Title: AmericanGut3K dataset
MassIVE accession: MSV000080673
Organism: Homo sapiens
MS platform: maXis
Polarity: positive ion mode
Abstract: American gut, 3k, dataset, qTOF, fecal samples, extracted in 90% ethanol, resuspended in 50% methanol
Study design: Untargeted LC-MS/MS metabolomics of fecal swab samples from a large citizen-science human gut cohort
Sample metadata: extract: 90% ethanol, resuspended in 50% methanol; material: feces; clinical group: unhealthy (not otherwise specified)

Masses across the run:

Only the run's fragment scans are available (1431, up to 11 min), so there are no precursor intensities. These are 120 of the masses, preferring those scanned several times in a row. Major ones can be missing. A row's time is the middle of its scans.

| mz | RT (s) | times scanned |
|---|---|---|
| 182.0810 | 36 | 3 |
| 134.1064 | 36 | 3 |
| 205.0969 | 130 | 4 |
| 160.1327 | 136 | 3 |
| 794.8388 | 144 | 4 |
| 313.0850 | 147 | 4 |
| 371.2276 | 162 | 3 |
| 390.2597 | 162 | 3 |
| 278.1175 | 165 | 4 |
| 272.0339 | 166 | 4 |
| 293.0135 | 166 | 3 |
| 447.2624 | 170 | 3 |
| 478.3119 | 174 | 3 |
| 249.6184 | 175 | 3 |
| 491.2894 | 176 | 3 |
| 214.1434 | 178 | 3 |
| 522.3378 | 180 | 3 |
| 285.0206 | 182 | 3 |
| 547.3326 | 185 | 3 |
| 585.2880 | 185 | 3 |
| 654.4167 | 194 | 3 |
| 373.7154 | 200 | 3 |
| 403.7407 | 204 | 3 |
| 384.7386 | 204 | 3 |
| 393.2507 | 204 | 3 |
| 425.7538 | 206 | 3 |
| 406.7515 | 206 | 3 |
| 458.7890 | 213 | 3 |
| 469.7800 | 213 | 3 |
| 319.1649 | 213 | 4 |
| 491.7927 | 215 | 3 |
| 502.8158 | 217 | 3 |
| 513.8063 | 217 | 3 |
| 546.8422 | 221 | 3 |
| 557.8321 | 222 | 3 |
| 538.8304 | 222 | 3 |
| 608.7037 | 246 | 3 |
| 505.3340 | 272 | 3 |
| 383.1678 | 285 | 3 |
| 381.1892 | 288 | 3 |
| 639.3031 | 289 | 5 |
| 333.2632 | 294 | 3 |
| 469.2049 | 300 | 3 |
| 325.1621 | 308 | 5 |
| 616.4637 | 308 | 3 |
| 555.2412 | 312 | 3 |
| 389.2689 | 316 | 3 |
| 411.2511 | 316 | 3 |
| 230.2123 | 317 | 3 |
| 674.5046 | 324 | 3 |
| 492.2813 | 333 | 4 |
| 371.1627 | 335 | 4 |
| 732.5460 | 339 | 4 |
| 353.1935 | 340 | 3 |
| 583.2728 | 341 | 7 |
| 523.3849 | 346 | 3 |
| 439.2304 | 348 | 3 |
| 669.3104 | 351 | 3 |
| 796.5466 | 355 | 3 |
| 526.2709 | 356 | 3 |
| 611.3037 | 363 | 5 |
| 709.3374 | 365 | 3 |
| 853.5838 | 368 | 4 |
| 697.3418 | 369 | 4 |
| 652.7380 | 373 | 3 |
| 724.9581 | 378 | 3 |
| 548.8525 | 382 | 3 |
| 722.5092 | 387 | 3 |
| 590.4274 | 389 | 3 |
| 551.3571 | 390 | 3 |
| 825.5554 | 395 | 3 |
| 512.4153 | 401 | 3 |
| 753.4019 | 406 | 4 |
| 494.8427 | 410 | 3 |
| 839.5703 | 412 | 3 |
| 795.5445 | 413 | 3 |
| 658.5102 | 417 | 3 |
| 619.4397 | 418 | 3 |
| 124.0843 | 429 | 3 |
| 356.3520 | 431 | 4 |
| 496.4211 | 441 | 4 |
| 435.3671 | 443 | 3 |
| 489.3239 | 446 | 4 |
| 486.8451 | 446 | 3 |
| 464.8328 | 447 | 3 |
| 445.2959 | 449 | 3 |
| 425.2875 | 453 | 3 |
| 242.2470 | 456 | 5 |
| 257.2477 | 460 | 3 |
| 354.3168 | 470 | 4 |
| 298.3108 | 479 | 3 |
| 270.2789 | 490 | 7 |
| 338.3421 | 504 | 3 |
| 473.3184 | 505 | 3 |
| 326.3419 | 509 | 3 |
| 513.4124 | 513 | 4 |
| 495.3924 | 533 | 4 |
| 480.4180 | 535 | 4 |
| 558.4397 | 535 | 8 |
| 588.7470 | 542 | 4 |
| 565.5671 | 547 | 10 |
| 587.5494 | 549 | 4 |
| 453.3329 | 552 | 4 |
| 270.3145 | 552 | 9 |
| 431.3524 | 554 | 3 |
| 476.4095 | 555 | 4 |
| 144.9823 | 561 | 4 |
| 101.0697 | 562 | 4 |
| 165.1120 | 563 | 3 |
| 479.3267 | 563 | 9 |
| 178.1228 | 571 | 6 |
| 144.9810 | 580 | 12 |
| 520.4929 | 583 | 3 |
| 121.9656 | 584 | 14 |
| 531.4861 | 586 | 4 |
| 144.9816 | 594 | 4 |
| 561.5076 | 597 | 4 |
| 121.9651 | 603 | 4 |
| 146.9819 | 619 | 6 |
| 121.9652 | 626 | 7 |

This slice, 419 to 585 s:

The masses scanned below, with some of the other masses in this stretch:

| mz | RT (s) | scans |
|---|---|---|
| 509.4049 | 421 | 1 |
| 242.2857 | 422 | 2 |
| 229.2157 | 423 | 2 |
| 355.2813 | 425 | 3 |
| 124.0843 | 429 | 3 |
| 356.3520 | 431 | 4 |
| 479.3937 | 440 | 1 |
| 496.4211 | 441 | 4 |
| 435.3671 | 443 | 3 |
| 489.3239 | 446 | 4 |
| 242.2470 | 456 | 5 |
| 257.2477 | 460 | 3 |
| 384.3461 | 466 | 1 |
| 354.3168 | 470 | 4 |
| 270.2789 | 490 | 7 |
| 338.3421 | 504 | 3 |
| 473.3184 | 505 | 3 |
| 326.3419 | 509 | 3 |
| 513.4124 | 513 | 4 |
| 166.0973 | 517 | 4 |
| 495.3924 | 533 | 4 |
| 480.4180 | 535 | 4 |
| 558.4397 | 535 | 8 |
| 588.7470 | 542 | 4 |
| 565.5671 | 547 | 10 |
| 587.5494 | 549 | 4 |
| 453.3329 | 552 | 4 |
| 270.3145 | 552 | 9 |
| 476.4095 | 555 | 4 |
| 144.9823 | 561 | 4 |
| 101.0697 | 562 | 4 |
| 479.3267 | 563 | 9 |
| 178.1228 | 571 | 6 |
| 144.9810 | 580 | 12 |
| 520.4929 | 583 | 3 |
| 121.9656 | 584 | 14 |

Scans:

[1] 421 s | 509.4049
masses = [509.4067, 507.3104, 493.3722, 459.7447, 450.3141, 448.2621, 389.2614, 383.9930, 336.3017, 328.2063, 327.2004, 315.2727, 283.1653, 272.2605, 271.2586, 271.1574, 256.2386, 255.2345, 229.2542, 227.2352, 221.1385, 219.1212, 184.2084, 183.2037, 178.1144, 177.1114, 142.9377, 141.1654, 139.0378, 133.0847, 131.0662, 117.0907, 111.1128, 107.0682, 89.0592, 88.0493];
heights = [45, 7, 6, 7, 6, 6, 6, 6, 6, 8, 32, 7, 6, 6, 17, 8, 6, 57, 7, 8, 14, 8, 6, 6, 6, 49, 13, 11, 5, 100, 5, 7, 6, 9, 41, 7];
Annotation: C27H57O8+; most likely C27H56O8 as [M+H]+. No structure assigned. Estimated probability 0.89. Likely class: Organooxygen compounds.
Assigned peaks: 117.0907 = C6H13O2+ | 139.0378 = C7H7O3+ | 219.1212 = C10H19O5+ | 227.2352 = C15H31O+ | 327.2004 = C14H31O8+ | 493.3722 = C26H53O8+ loss of CH4 | 509.4067 = precursor
Ranked candidates for C27H56O8 [M+H]+: 0.20 CCCCCCCCCCCCCOCCOCCOCCOCCOCCOCCOCCO | 0.05 CC(C)CCCCCCCCCCOCCOCCOCCOCCOCCOCCOCCO | 0.75 other

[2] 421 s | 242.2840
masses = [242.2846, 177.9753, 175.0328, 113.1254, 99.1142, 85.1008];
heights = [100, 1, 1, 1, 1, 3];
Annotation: The ion is C16H36N+. Estimated probability 1.00.
Assigned peaks: 85.1008 = C6H13+ | 242.2846 = precursor

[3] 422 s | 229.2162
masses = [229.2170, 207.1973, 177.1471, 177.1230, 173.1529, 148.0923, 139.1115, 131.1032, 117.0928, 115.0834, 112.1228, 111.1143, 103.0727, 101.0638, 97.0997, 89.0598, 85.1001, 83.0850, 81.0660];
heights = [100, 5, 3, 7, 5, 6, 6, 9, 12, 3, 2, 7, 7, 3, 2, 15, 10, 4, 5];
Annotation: C14H29O2+; most likely C14H28O2 as [M+H]+. No structure assigned.

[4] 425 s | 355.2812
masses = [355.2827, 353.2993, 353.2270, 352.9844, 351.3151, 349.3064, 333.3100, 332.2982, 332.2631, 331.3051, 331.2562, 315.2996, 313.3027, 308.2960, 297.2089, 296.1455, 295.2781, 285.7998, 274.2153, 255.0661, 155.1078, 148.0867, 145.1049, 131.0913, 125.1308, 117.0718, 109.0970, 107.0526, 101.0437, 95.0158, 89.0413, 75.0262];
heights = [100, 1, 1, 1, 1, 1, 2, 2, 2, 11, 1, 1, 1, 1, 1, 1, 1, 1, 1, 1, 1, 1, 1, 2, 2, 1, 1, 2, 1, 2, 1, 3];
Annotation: Tentative composition C19H40NaO4+. Another ion of the same compound would help confirm this.

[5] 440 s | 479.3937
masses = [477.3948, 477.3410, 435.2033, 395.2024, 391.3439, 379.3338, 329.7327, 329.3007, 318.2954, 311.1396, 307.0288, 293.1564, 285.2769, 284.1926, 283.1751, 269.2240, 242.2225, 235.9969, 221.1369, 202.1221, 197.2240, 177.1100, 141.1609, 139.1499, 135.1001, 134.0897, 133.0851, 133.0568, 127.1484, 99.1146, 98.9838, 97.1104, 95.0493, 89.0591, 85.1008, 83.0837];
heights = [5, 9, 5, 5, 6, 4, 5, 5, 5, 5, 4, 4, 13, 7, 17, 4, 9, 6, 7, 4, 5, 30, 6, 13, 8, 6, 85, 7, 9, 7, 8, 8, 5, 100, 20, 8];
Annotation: C26H55O7+; most likely C26H54O7 as [M+H]+. No structure assigned. Estimated probability 0.93.
Assigned peaks: 85.1008 = C6H13+ | 95.0493 = C6H7O+ | 127.1484 = C9H19+ | 283.1751 = C12H27O7+ | 285.2769 = C18H37O2+
Ranked candidates for C26H54O7 [M+H]+: 0.47 3,6,9,12,15,18-Hexaoxadotriacontan-1-ol, CCCCCCCCCCCCCCOCCOCCOCCOCCOCCOCCO | 0.53 other

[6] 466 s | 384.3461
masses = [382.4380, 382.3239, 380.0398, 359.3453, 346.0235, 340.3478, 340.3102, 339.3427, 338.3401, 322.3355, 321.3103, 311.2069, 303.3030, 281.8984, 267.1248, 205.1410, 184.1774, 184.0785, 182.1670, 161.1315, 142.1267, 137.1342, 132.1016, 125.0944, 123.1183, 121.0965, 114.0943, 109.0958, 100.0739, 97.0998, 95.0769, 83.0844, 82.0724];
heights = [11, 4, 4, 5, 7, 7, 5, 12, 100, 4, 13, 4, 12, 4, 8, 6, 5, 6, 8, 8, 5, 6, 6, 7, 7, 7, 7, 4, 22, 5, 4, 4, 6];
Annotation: The ion is C23H46NO3+. Estimated probability 0.98.
Assigned peaks: 83.0844 = C6H11+ | 132.1016 = C6H14NO2+ | 161.1315 = C12H17+ | 303.3030 = C22H39+ | 338.3401 = C22H44NO+ loss of CH2O2

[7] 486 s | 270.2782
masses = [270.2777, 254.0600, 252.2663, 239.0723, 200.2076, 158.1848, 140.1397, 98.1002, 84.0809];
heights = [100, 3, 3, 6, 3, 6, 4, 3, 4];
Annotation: Tentative composition C17H36NO+.

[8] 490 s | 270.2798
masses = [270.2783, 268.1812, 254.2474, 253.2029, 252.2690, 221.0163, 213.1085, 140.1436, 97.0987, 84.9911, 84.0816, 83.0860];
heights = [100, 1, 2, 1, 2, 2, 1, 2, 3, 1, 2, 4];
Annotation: C17H36NO+; most likely C17H35NO as [M+H]+. No structure assigned. Estimated probability 0.76.
Assigned peaks: 83.0860 = C6H11+ | 84.0816 = C5H10N+ | 140.1436 = C9H18N+ | 252.2690 = C17H34N+ loss of H2O | 254.2474 = C16H32NO+ loss of CH4 | 270.2783 = precursor
Ranked candidates for C17H35NO [M+H]+: 0.11 N-heptadecylidenehydroxylamine, CCCCCCCCCCCCCCCCC=NO | 0.05 1-aminoheptadec-3-en-2-ol, CCCCCCCCCCCCCC=CC(O)CN | 0.84 other

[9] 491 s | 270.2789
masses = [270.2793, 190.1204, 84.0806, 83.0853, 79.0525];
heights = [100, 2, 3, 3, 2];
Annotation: C17H36NO+; most likely C17H35NO as [M+H]+. No structure assigned. Estimated probability 0.80.
Assigned peaks: 83.0853 = C6H11+ | 84.0806 = C5H10N+ | 270.2793 = precursor
Ranked candidates for C17H35NO [M+H]+: 0.05 13-pyrrolidin-1-yltridecan-1-ol, OCCCCCCCCCCCCCN1CCCC1 | 0.03 CCCCCCCCCCC1CC(O)CC(C)N1C (in silico) | 0.92 other

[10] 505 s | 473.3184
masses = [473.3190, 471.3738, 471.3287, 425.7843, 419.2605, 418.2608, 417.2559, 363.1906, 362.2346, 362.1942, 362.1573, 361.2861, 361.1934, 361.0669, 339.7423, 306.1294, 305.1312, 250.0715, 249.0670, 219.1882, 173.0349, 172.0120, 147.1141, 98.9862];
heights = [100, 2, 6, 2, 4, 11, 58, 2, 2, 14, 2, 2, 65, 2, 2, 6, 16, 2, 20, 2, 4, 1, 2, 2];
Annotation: C29H46O3P+; most likely C29H45O3P as [M+H]+. No structure assigned. Estimated probability 0.91.
Assigned peaks: 173.0349 = C7H10O3P+ | 249.0670 = C13H14O3P+ | 305.1312 = C17H22O3P+ | 361.1934 = C21H30O3P+ | 417.2559 = C25H38O3P+ loss of C4H8 | 473.3190 = precursor
Ranked candidates for C29H45O3P [M+H]+: 0.25 CC(C)(C)c1ccc(OP(C)(=O)Oc2ccc(C(C)(C)C)cc2C(C)(C)C)c(C(C)(C)C)c1 | 0.14 bis(2,4-ditert-butylphenyl) methyl phosphite, COP(Oc1ccc(C(C)(C)C)cc1C(C)(C)C)Oc1ccc(C(C)(C)C)cc1C(C)(C)C | 0.11 Cc1cc(C(C)(C)C)c(OP(O)Oc2ccc(C(C)(C)C)cc2C(C)(C)C)c(C(C)(C)C)c1 | 0.50 other

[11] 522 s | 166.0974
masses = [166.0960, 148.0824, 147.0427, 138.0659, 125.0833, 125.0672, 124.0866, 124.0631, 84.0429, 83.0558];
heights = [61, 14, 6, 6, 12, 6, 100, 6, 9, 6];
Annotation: C8H12N3O+; most likely C8H11N3O as [M+H]+. No structure assigned. Estimated probability 0.97.
Assigned peaks: 124.0866 = C6H10N3+ loss of C2H2O | 138.0659 = C6H8N3O+ loss of C2H4 | 166.0960 = precursor

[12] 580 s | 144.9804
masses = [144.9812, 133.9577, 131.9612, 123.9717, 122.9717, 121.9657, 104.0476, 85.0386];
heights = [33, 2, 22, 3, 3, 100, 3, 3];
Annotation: Likely inorganic or metal-containing ion. Estimated probability 0.80.

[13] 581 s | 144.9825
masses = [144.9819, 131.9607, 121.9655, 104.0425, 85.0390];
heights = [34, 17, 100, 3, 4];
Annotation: Likely inorganic or metal-containing ion. Estimated probability 0.80.

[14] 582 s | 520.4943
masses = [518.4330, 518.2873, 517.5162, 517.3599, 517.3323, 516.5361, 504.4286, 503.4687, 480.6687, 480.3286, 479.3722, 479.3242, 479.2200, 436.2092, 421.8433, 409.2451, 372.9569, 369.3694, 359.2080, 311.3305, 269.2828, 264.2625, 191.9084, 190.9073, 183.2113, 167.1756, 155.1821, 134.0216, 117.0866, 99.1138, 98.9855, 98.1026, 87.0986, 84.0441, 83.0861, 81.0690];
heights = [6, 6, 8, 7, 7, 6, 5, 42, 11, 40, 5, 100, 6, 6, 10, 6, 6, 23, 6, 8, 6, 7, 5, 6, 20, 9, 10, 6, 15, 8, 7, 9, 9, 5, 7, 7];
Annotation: Precursor loses NH3 to 503.4687. Small ions: 84.0441 C4H6NO+, 83.0861 C6H11+, 81.0690 C6H9+.

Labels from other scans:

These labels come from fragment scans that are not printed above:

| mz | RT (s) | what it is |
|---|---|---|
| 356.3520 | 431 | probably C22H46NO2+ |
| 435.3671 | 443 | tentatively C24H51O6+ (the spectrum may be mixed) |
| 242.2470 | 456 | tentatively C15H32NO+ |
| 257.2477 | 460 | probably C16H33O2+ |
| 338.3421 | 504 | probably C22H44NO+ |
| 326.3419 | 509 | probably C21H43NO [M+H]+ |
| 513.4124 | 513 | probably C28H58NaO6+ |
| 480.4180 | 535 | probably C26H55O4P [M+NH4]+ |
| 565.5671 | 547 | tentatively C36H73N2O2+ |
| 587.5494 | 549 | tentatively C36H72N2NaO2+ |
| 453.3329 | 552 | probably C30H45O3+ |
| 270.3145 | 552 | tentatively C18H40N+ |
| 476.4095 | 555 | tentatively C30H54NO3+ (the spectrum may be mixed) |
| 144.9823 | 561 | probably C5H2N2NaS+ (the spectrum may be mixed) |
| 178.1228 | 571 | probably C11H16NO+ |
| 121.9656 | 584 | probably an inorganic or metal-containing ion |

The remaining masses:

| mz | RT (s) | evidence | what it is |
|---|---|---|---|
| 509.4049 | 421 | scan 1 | probably C27H56O8 [M+H]+ |
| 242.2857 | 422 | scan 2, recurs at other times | C16H36N+ (perhaps background, or a peak's tail) |
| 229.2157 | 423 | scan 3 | probably C14H28O2 [M+H]+ |
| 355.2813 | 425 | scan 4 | tentatively C19H40NaO4+ |
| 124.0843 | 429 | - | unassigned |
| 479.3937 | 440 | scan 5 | probably C26H54O7 [M+H]+ |
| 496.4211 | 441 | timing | probably [M+NH4]+ of the molecule that gives 479.3937 (C26H54O7) |
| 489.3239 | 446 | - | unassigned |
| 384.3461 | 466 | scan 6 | C23H46NO3+ |
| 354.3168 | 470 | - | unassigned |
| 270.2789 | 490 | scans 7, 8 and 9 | probably C17H35NO [M+H]+ |
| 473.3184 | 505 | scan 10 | probably C29H45O3P [M+H]+ |
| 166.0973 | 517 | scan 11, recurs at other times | probably C8H11N3O [M+H]+ (perhaps background, or a peak's tail) |
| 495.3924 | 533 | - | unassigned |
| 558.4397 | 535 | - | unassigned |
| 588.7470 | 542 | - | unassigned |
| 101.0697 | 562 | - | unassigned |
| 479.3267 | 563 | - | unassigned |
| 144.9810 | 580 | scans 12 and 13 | probably an inorganic or metal-containing ion |
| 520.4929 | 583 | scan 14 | unassigned |

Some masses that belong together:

- At 440 s, 2 masses probably come from one molecule, C26H54O7: 479.3937 [M+H]+ and 496.4211 [M+NH4]+.